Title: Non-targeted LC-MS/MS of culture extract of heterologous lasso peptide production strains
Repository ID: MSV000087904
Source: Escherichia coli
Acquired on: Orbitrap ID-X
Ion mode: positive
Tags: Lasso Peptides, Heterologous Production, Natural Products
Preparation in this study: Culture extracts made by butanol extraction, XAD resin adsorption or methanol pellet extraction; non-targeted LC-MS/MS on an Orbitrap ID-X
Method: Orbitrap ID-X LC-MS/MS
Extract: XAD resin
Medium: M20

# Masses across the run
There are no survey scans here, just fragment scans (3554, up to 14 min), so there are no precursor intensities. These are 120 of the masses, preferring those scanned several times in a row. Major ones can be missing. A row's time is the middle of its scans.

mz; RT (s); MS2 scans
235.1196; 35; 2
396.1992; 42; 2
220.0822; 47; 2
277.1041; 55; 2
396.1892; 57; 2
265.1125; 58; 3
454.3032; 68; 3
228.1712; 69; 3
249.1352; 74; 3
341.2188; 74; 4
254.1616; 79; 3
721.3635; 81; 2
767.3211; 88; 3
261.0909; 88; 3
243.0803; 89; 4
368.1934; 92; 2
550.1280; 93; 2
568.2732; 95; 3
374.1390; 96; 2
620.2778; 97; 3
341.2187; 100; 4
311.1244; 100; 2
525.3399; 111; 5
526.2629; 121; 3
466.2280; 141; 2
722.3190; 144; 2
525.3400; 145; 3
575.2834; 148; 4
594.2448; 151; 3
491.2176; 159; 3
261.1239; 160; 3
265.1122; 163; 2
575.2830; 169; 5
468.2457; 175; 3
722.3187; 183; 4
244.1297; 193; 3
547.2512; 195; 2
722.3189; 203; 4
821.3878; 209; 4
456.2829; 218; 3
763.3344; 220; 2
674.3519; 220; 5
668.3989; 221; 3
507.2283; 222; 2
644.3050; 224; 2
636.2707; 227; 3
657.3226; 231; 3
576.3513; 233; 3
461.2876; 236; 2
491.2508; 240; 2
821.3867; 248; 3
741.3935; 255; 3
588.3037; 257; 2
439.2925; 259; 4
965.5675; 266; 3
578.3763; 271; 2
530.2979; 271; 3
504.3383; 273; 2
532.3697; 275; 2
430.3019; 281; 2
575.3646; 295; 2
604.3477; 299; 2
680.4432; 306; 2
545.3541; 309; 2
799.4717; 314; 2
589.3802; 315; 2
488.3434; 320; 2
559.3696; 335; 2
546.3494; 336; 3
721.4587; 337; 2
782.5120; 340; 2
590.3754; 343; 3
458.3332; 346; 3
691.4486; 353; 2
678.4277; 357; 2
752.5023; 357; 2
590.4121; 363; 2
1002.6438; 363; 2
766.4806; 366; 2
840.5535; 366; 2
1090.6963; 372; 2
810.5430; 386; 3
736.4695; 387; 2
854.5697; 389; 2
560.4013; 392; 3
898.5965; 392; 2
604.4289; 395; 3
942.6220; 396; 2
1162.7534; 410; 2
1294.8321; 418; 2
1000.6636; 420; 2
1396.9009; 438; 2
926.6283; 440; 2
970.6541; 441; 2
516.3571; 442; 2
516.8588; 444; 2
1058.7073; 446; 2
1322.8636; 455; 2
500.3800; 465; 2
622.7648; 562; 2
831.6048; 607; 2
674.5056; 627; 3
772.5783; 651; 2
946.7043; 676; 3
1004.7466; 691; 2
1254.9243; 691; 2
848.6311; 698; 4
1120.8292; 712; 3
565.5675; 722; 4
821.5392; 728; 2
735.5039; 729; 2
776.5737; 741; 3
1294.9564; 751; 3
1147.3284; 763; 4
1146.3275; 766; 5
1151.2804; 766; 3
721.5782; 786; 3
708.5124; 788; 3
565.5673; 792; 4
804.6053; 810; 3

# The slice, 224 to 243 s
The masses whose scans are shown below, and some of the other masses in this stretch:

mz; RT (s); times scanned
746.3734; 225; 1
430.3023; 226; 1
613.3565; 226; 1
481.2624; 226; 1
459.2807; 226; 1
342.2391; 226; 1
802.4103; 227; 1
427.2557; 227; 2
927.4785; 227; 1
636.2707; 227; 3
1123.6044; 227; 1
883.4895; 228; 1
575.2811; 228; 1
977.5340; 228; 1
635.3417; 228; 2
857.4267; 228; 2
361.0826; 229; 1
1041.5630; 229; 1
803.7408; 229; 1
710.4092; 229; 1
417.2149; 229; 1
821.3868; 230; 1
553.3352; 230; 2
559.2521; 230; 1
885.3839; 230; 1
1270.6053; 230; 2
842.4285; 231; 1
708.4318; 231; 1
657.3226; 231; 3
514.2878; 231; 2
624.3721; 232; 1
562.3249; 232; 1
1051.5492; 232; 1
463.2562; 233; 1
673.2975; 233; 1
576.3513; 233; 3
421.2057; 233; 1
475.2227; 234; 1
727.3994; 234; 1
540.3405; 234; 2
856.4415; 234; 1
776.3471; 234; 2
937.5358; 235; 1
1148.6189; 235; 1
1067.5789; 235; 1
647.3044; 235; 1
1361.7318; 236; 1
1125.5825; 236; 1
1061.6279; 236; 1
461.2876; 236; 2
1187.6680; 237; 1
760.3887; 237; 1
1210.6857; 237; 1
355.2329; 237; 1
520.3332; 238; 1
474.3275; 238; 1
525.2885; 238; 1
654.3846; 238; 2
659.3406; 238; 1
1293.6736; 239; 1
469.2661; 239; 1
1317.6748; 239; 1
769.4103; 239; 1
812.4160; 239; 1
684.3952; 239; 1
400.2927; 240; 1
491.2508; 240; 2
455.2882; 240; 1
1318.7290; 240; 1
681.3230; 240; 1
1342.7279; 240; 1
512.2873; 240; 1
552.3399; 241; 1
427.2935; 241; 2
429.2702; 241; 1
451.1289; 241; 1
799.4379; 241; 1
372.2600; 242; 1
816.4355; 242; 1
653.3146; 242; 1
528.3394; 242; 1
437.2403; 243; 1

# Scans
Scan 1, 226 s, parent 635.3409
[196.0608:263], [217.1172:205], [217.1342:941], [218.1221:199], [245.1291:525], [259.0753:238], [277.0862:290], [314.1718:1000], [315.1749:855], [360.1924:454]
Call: C30H47N6O9+; most likely C30H46N6O9 as [M+H]+. No structure assigned. A better scan would help confirm this. Estimated probability 0.86.
Ranked candidates for C30H46N6O9 [M+H]+: CC(C)CC(NC(=O)C1CCCN1C(=O)C1CCC(=O)N1)C(=O)N1CCCC1C(=O)N1CCCC1C(=O)NC(C(=O)O)C(C)O (in silico), p=0.11; something else, p=0.89
Assigned peaks: 196.0608: C9H10NO4+; 217.1342: C13H17N2O+; 245.1291: C14H17N2O2+; 259.0753: C18H11O2+; 277.0862: C18H13O3+; 314.1718: C14H24N3O5+; 315.1749: C23H23O+; 360.1924: C19H26N3O4+

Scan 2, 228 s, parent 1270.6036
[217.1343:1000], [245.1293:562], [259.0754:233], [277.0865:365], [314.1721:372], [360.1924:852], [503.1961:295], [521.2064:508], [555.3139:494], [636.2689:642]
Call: No annotation.

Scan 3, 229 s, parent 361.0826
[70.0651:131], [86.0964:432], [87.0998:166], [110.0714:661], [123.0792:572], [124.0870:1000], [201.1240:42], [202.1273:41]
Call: By mass alone: 124.0870 C6H10N3+, 110.0714 C5H8N3+, 86.0964 C5H12N+, 70.0651 C4H8N+. Possible markers: 110.0714 (histidine immonium), 86.0964 (leucine or isoleucine immonium). Candidate ion formulas, none certain: C12H17N4O7S+ 0.12.

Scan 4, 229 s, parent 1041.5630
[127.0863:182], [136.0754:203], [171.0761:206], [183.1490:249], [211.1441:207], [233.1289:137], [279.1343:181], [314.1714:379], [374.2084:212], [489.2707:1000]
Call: By mass alone: 171.0761 C7H11N2O3+, 136.0754 C8H10NO+, 127.0863 C6H11N2O+. Possible markers: 136.0754 (tyrosine immonium).

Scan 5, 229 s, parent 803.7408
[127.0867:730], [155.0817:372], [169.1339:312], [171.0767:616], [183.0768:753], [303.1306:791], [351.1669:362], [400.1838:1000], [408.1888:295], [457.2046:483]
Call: By mass alone: 171.0767 C7H11N2O3+, 169.1339 C9H17N2O+, 155.0817 C7H11N2O2+, 127.0867 C6H11N2O+.

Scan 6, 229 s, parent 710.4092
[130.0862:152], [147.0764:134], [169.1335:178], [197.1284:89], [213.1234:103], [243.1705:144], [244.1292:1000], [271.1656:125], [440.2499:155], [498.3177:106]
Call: By mass alone: 169.1335 C9H17N2O+, 147.0764 C5H11N2O3+, 130.0862 C6H12NO2+.

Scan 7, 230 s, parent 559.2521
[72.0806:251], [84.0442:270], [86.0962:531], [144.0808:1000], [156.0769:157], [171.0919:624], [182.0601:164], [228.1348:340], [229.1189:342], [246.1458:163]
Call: C26H35N6O8+; most likely C26H34N6O8 as [M+H]+. No structure assigned. Estimated probability 0.84.
Ranked candidates for C26H34N6O8 [M+H]+: CC(C)C(NC(=O)C(CCC(N)=O)NC(=O)C(CC(=O)O)NC(=O)C1Cc2c([nH]c3ccccc23)CN1)C(=O)O (in silico), p=0.10; something else, p=0.90
Assigned peaks: 72.0806: C4H10N+; 84.0442: C4H6NO+; 86.0962: C5H12N+; 144.0808: C10H10N+; 156.0769: C6H10N3O2+; 171.0919: C11H11N2+; 182.0601: C12H8NO+; 228.1348: C10H18N3O3+; 246.1458: C10H20N3O4+

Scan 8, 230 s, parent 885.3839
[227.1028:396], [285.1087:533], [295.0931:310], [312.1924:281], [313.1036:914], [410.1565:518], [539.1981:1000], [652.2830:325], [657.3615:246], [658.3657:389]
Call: Not annotated.

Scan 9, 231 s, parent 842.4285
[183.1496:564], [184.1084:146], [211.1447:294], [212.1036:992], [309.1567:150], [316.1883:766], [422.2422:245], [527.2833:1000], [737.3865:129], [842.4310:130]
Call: Tentative composition C36H60N9O14+. Estimated probability 0.84.
Assigned peaks: 183.1496: C10H19N2O+; 184.1084: C8H14N3O2+; 211.1447: C11H19N2O2+; 212.1036: C9H14N3O3+; 316.1883: C15H22N7O+; 422.2422: C21H28N9O+; 842.4310: C36H60N9O14+ (precursor)

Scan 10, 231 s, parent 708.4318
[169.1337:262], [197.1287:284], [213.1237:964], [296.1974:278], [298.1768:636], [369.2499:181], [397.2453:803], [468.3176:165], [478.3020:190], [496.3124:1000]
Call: Likely CC(C)C(NC(=O)C(NC(=O)C1CCCN1C(=O)C(N)C(C)O)C(C)C)C(=O)NC(C(=O)N1CCCC1C(=O)N1CCCC1C(=O)O)C(C)C or a close isomer (C34H57N7O9, [M+H]+). Estimated probability 0.79.
Assigned peaks: 169.1337: C9H17N2O+; 197.1287: C10H17N2O2+; 213.1237: C10H17N2O3+; 296.1974: C15H26N3O3+; 397.2453: C19H33N4O5+; 496.3124: C24H42N5O6+

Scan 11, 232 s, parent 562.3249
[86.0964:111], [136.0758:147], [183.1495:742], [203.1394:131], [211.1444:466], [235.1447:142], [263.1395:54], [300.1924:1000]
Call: C26H45N5NaO7+; most likely C26H45N5O7 as [M+Na]+. No structure assigned. This ion alone may not settle the call. Estimated probability 0.87.
Assigned peaks: 86.0964: C5H12N+; 136.0758: C8H10NO+; 183.1495: C10H19N2O+; 203.1394: C9H19N2O3+; 211.1444: C11H19N2O2+; 235.1447: C13H19N2O2+; 263.1395: C14H19N2O3+

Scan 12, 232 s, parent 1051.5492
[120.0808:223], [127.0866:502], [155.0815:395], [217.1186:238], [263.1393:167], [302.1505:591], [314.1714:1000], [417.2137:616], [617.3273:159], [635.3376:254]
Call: By mass alone: 155.0815 C7H11N2O2+, 127.0866 C6H11N2O+, 120.0808 C8H10N+. Possible markers: 120.0808 (phenylalanine immonium).

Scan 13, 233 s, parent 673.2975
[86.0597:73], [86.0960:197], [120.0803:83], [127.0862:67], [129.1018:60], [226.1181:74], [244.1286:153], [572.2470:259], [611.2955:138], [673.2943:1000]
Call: Elutes with scan 1, and together they fit one molecule, C30H46N6O9, as [M+H]+ there and [M+K]+ here. The ion is then C30H46KN6O9+.
Assigned peaks: 86.0597: C4H8NO+; 86.0960: C5H12N+; 120.0803: C8H10N+; 127.0862: C6H11N2O+; 129.1018: C6H13N2O+; 226.1181: C10H16N3O3+; 244.1286: C10H18N3O4+; 572.2470: C26H39KN5O7+ (loss of C4H7NO2); 611.2955: C29H44KN6O6+ (loss of CH2O3); 673.2943: C30H46KN6O9+ (precursor)

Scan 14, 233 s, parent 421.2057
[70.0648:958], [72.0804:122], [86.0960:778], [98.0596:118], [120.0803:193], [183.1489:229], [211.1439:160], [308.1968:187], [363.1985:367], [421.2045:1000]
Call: C18H30N4NaO6+; most likely C18H30N4O6 as [M+Na]+. No structure assigned. This ion alone may not settle the call. Estimated probability 0.76.
Assigned peaks: 70.0648: C4H8N+; 72.0804: C4H10N+; 86.0960: C5H12N+; 98.0596: C5H8NO+; 120.0803: C8H10N+; 183.1489: C10H19N2O+; 211.1439: C11H19N2O2+; 308.1968: C16H26N3O3+ (loss of C2H4NNaO3); 421.2045: C18H30N4NaO6+ (precursor)

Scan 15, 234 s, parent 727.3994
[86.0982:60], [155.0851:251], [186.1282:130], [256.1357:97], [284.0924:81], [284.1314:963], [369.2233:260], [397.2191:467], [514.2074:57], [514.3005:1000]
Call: C32H55N8O11+; most likely C32H54N8O11 as [M+H]+. No structure assigned. Estimated probability 0.86. Likely class: Carboxylic acids and derivatives. A better scan would help confirm this.
Assigned peaks: 155.0851: C12H11+; 186.1282: C13H16N+; 369.2233: C15H33N2O8+

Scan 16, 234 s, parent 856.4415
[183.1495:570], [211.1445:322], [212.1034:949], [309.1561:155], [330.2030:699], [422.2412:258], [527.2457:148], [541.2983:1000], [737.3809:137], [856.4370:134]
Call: C37H62N9O14+; most likely C37H61N9O14 as [M+H]+. No structure assigned. Estimated probability 0.82.
Assigned peaks: 183.1495: C10H19N2O+; 211.1445: C11H19N2O2+; 212.1034: C9H14N3O3+; 856.4370: C37H62N9O14+ (precursor)

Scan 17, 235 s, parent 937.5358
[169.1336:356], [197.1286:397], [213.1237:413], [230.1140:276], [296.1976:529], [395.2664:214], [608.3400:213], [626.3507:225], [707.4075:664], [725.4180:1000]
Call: Tentative composition C43H73N10O13+. Estimated probability 0.56.
Assigned peaks: 169.1336: C9H17N2O+; 197.1286: C10H17N2O2+; 213.1237: C10H17N2O3+; 230.1140: C9H16N3O4+; 296.1976: C15H26N3O3+

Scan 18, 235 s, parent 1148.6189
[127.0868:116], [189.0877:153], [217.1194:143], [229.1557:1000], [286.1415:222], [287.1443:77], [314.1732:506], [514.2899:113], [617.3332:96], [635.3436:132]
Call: By mass alone: 127.0868 C6H11N2O+.

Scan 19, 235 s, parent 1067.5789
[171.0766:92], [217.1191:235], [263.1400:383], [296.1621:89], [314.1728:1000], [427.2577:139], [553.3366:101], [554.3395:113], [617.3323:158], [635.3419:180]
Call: Tentative composition C52H79N10O14+. Estimated probability 0.54.
Assigned peaks: 171.0766: C7H11N2O3+; 263.1400: C14H19N2O3+; 296.1621: C15H18N7+; 314.1728: C15H20N7O+; 427.2577: C21H31N8O2+

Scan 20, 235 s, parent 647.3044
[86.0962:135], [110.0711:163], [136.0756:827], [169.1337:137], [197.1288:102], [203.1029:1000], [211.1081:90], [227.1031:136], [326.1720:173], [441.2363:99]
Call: Tentative composition C30H43N6O10+. Estimated probability 0.61.
Assigned peaks: 86.0962: C5H12N+; 110.0711: C5H8N3+; 136.0756: C8H10NO+; 169.1337: C9H17N2O+; 197.1288: C10H17N2O2+; 203.1029: C8H15N2O4+; 211.1081: C10H15N2O3+; 227.1031: C10H15N2O4+; 326.1720: C15H24N3O5+

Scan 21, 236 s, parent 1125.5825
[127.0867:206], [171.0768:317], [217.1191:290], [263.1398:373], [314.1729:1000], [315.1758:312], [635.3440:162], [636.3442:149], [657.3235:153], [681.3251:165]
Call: Tentative composition C48H87N10O16S2+. What was isolated is the M+2 isotope of that ion. Estimated probability 0.60.

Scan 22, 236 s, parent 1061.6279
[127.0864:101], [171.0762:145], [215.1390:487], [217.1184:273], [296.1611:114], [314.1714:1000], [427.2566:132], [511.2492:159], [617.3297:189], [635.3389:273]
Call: By mass alone: 171.0762 C7H11N2O3+, 127.0864 C6H11N2O+.

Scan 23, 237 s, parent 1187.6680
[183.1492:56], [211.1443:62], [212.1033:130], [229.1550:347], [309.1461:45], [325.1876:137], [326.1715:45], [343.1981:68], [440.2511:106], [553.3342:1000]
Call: Tentative composition C54H92N12NaO16+. This ion alone may not settle the call. Some main peaks are unassigned, so the spectrum may be mixed.

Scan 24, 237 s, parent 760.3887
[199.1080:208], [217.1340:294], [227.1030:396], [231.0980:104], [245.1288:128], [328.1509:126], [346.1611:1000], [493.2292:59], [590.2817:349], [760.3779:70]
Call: C36H54N7O11+; most likely C36H53N7O11 as [M+H]+. No structure assigned. Estimated probability 0.85. Likely class: Polypeptides. A better scan would help confirm this.
Assigned peaks: 199.1080: C9H15N2O3+; 217.1340: C13H17N2O+; 227.1030: C10H15N2O4+; 245.1288: C14H17N2O2+; 493.2292: C23H33N4O8+; 590.2817: C28H40N5O9+ (loss of C8H14N2O2)

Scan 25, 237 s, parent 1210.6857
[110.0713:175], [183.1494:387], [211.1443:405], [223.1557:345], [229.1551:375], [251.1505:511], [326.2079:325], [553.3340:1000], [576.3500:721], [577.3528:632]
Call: By mass alone: 110.0713 C5H8N3+. Possible markers: 110.0713 (histidine immonium).

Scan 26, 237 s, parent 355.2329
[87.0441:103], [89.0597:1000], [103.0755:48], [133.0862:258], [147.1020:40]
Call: C16H35O8+; most likely C16H34O8 as [M+H]+. No structure assigned. Estimated probability 0.97. Likely class: Organooxygen compounds.
Ranked candidates for C16H34O8 [M+H]+: COCCOCCOCCOCCOCCOCCOCCOC, p=0.23; COCCOCCOCCOCCOCCOCCOCCCO, p=0.05; something else, p=0.72
Assigned peaks: 87.0441: C4H7O2+; 89.0597: C4H9O2+; 103.0755: C5H11O2+; 147.1020: C7H15O3+

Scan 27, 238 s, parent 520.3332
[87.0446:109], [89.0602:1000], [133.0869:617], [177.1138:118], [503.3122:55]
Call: [M+NH4]+, C22H46O12, OCCOCCOCCOCCOCCOCCOCCOCCOCCOCCOCCO, undecaethylene glycol [level 2].
Assigned peaks: 87.0446: C4H7O2+; 89.0602: C4H9O2+ (piece *CCOCCO)

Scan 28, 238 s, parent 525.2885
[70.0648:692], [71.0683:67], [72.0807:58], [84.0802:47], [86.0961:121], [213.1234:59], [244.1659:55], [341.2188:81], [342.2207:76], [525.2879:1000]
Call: Appears at about the same time as scan 27, and the two masses fit one molecule, C22H46O12, as [M+NH4]+ there and [M+Na]+ here. From this scan alone: By mass alone: 86.0961 C5H12N+, 72.0807 C4H10N+, 70.0648 C4H8N+. Possible markers: 86.0961 (leucine or isoleucine immonium), 70.0648 (proline immonium).

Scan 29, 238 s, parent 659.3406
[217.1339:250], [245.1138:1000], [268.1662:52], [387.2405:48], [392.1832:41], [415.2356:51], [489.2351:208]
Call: Likely CC(NC(=O)C(N)C(C)C)C(=O)N1CCCC1C(=O)NC(Cc1ccccc1)C(=O)N1CCCC1C(=O)NC(CCC(=O)O)C(=O)O or a close isomer (C32H46N6O9, [M+H]+). Estimated probability 0.79.
Assigned peaks: 217.1339: C13H17N2O+; 268.1662: C13H22N3O3+; 489.2351: C24H33N4O7+ (loss of C8H14N2O2)

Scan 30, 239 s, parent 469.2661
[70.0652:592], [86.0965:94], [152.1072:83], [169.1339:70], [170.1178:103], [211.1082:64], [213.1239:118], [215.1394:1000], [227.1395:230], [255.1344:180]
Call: C22H37N4O7+; most likely C22H36N4O7 as [M+H]+. No structure assigned. Estimated probability 0.85.
Assigned peaks: 70.0652: C4H8N+; 86.0965: C5H12N+; 152.1072: C9H14NO+; 169.1339: C9H17N2O+; 170.1178: C9H16NO2+; 211.1082: C10H15N2O3+; 213.1239: C10H17N2O3+; 215.1394: C10H19N2O3+; 227.1395: C11H19N2O3+; 255.1344: C12H19N2O4+

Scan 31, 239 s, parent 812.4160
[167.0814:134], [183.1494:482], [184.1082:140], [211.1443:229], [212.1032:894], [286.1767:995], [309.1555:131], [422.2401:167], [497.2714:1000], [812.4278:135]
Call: C35H58N9O13+; most likely C35H57N9O13 as [M+H]+. No structure assigned. Estimated probability 0.82.
Assigned peaks: 167.0814: C8H11N2O2+; 183.1494: C10H19N2O+; 184.1082: C8H14N3O2+; 211.1443: C11H19N2O2+; 212.1032: C9H14N3O3+

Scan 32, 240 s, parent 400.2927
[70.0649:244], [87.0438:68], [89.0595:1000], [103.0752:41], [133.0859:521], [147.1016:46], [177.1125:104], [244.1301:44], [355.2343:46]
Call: Tentative composition C18H42NO8+. A better scan would help confirm this. Estimated probability 0.87.
Assigned peaks: 87.0438: C4H7O2+; 89.0595: C4H9O2+; 103.0752: C5H11O2+; 147.1016: C7H15O3+; 177.1125: C8H17O4+

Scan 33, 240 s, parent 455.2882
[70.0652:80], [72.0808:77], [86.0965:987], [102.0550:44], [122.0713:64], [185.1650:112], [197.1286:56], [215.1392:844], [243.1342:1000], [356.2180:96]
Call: C22H39N4O6+; most likely C22H38N4O6 as [M+H]+. No structure assigned. Estimated probability 0.81.
Ranked candidates for C22H38N4O6 [M+H]+: CCC(C)C1NC(=O)C(CCC(=O)O)NC(=O)C(C(C)CC)NC(=O)C(C(C)C)NC1=O (in silico), p=0.05; CCC(C)C1NC(=O)C(CCC(=O)O)NC(=O)C(C(C)C)NC(=O)C(C(C)CC)NC1=O (in silico), p=0.03; CCC(C)C1NC(=O)C(CCC(=O)O)NC(=O)C(CC(C)C)NC(=O)C(C(C)C)NC1=O (in silico), p=0.03; something else, p=0.89
Assigned peaks: 70.0652: C4H8N+; 72.0808: C4H10N+; 86.0965: C5H12N+; 102.0550: C4H8NO2+; 122.0713: C6H8N3+; 185.1650: C10H21N2O+; 197.1286: C10H17N2O2+; 215.1392: C10H19N2O3+; 243.1342: C11H19N2O4+; 356.2180: C17H30N3O5+ (loss of C5H9NO)

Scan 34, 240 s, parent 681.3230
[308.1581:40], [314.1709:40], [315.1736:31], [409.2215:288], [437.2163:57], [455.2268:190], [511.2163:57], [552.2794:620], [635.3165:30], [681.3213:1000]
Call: Elutes with scan 29, and together they fit one molecule, C32H46N6O9, as [M+H]+ there and [M+Na]+ here. [M+Na]+ of C32H46N6O9; a weak lead is CC(NC(=O)C(N)C(C)C)C(=O)N1CCCC1C(=O)NC(Cc1ccccc1)C(=O)N1CCCC1C(=O)NC(CCC(=O)O)C(=O)O or something close to it. Estimated probability 0.51.
Ranked candidates for C32H46N6O9 [M+Na]+: CC(NC(=O)C(N)C(C)C)C(=O)N1CCCC1C(=O)NC(Cc1ccccc1)C(=O)N1CCCC1C(=O)NC(CCC(=O)O)C(=O)O, p=0.35; something else, p=0.65
Assigned peaks: 308.1581: C13H23N3NaO4+; 314.1709: C14H24N3O5+; 315.1736: C23H23O+; 552.2794: C27H39N5NaO6+ (loss of C5H7NO3); 635.3165: C31H44N6NaO7+ (loss of CH2O2); 681.3213: C32H46N6NaO9+ (precursor)

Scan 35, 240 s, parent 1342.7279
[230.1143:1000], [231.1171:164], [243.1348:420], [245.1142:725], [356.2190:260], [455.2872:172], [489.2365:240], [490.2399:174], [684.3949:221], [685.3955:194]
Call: Not annotated.

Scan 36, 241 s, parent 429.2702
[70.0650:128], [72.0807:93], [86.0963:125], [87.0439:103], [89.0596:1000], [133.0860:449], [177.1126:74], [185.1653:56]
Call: C20H37N4O6+; most likely C20H36N4O6 as [M+H]+. No structure assigned. A better scan would help confirm this. Estimated probability 0.72.
Assigned peaks: 70.0650: C4H8N+; 72.0807: C4H10N+; 86.0963: C5H12N+; 87.0439: C4H7O2+; 89.0596: C4H9O2+; 185.1653: C10H21N2O+

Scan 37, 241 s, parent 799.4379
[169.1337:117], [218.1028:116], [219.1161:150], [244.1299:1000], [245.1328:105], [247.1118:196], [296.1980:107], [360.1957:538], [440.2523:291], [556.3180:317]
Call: Tentative composition C39H59N8O10+. This ion alone may not settle the call. Estimated probability 0.57.
Assigned peaks: 169.1337: C9H17N2O+; 219.1161: C17H15+; 360.1957: C24H26NO2+; 556.3180: C34H42N3O4+

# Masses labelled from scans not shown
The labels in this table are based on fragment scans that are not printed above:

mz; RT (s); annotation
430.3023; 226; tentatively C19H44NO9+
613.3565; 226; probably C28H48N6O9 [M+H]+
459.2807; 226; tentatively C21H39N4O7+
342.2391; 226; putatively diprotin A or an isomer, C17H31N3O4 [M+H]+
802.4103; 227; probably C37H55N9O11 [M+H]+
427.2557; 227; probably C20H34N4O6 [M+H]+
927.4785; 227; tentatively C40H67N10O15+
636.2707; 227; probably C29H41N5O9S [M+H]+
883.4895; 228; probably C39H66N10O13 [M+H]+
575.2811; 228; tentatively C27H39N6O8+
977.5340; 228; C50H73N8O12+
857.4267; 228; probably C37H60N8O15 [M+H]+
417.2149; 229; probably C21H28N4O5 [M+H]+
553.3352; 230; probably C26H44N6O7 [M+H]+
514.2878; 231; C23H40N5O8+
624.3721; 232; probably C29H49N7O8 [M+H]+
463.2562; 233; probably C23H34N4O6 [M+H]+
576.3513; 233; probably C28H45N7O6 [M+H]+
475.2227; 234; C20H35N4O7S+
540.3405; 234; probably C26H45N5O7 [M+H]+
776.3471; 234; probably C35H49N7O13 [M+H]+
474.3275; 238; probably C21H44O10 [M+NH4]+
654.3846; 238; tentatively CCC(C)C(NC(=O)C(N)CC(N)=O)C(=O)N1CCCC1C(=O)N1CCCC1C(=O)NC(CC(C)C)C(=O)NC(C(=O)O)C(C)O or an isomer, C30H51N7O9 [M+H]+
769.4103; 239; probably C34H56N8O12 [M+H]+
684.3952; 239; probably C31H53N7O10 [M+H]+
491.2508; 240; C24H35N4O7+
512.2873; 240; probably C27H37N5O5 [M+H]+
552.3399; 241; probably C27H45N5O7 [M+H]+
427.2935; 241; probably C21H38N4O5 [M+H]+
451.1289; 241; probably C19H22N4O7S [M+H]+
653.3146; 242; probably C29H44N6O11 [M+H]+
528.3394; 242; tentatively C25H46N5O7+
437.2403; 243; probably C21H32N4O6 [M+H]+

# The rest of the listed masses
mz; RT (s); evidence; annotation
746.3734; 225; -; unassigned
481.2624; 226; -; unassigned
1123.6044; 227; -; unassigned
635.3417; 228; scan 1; probably C30H46N6O9 [M+H]+
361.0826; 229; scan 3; unassigned
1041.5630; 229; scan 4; unassigned
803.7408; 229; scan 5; unassigned
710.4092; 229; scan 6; unassigned
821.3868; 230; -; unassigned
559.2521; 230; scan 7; probably C26H34N6O8 [M+H]+
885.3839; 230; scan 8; unassigned
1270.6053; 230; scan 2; unassigned
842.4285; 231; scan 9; tentatively C36H60N9O14+
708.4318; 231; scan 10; likely CC(C)C(NC(=O)C(NC(=O)C1CCCN1C(=O)C(N)C(C)O)C(C)C)C(=O)NC(C(=O)N1CCCC1C(=O)N1CCCC1C(=O)O)C(C)C or an isomer, C34H57N7O9 [M+H]+
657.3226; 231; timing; probably [M+Na]+ of the molecule that gives 635.3417 (C30H46N6O9)
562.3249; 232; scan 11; probably C26H45N5O7 [M+Na]+
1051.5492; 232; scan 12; unassigned
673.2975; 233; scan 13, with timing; probably [M+K]+ of the molecule that gives 635.3417 (C30H46N6O9)
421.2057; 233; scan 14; probably C18H30N4O6 [M+Na]+
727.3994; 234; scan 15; probably C32H54N8O11 [M+H]+
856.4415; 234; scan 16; probably C37H61N9O14 [M+H]+
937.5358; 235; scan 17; tentatively C43H73N10O13+
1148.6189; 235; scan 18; unassigned
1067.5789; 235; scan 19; tentatively C52H79N10O14+
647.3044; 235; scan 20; tentatively C30H43N6O10+
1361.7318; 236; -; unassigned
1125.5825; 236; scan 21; perhaps an isotope peak of C48H87N10O16S2+
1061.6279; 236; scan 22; unassigned
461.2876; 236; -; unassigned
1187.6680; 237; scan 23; tentatively C54H92N12NaO16+ (the spectrum may be mixed)
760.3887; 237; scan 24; probably C36H53N7O11 [M+H]+
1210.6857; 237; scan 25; unassigned
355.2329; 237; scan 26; probably C16H34O8 [M+H]+
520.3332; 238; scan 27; putatively undecaethylene glycol, C22H46O12 [M+NH4]+, usually a lab contaminant
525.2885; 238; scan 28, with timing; probably [M+Na]+ of the molecule that gives 520.3332 (putatively undecaethylene glycol), usually a lab contaminant
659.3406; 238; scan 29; likely CC(NC(=O)C(N)C(C)C)C(=O)N1CCCC1C(=O)NC(Cc1ccccc1)C(=O)N1CCCC1C(=O)NC(CCC(=O)O)C(=O)O or an isomer, C32H46N6O9 [M+H]+
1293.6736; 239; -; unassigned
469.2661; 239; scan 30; probably C22H36N4O7 [M+H]+
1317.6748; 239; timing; probably [2M+H]+ of the molecule that gives 659.3406 (C32H46N6O9)
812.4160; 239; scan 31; probably C35H57N9O13 [M+H]+
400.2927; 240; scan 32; tentatively C18H42NO8+
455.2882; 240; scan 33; probably C22H38N4O6 [M+H]+
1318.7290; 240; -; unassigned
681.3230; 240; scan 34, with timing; probably [M+Na]+ of the molecule that gives 659.3406 (C32H46N6O9)
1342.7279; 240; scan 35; unassigned
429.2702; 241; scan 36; probably C20H36N4O6 [M+H]+
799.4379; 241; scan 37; tentatively C39H59N8O10+
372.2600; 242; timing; probably [M+NH4]+ of the molecule that gives 355.2329 (C16H34O8)
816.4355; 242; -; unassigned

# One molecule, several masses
- At 228 s, 3 masses probably come from one molecule, C30H46N6O9: 635.3417 [M+H]+, 657.3226 [M+Na]+ and 673.2975 [M+K]+.
- At 237 s, 2 masses probably come from one molecule, C16H34O8: 355.2329 [M+H]+ and 372.2600 [M+NH4]+.
- At 238 s, 2 masses probably come from one molecule, putatively undecaethylene glycol (C22H46O12), usually a lab contaminant: 520.3332 [M+NH4]+ and 525.2885 [M+Na]+.
- At 238 s, 3 masses probably come from one molecule, likely CC(NC(=O)C(N)C(C)C)C(=O)N1CCCC1C(=O)NC(Cc1ccccc1)C(=O)N1CCCC1C(=O)NC(CCC(=O)O)C(=O)O or an isomer (C32H46N6O9): 659.3406 [M+H]+, 681.3230 [M+Na]+ and 1317.6748 [2M+H]+.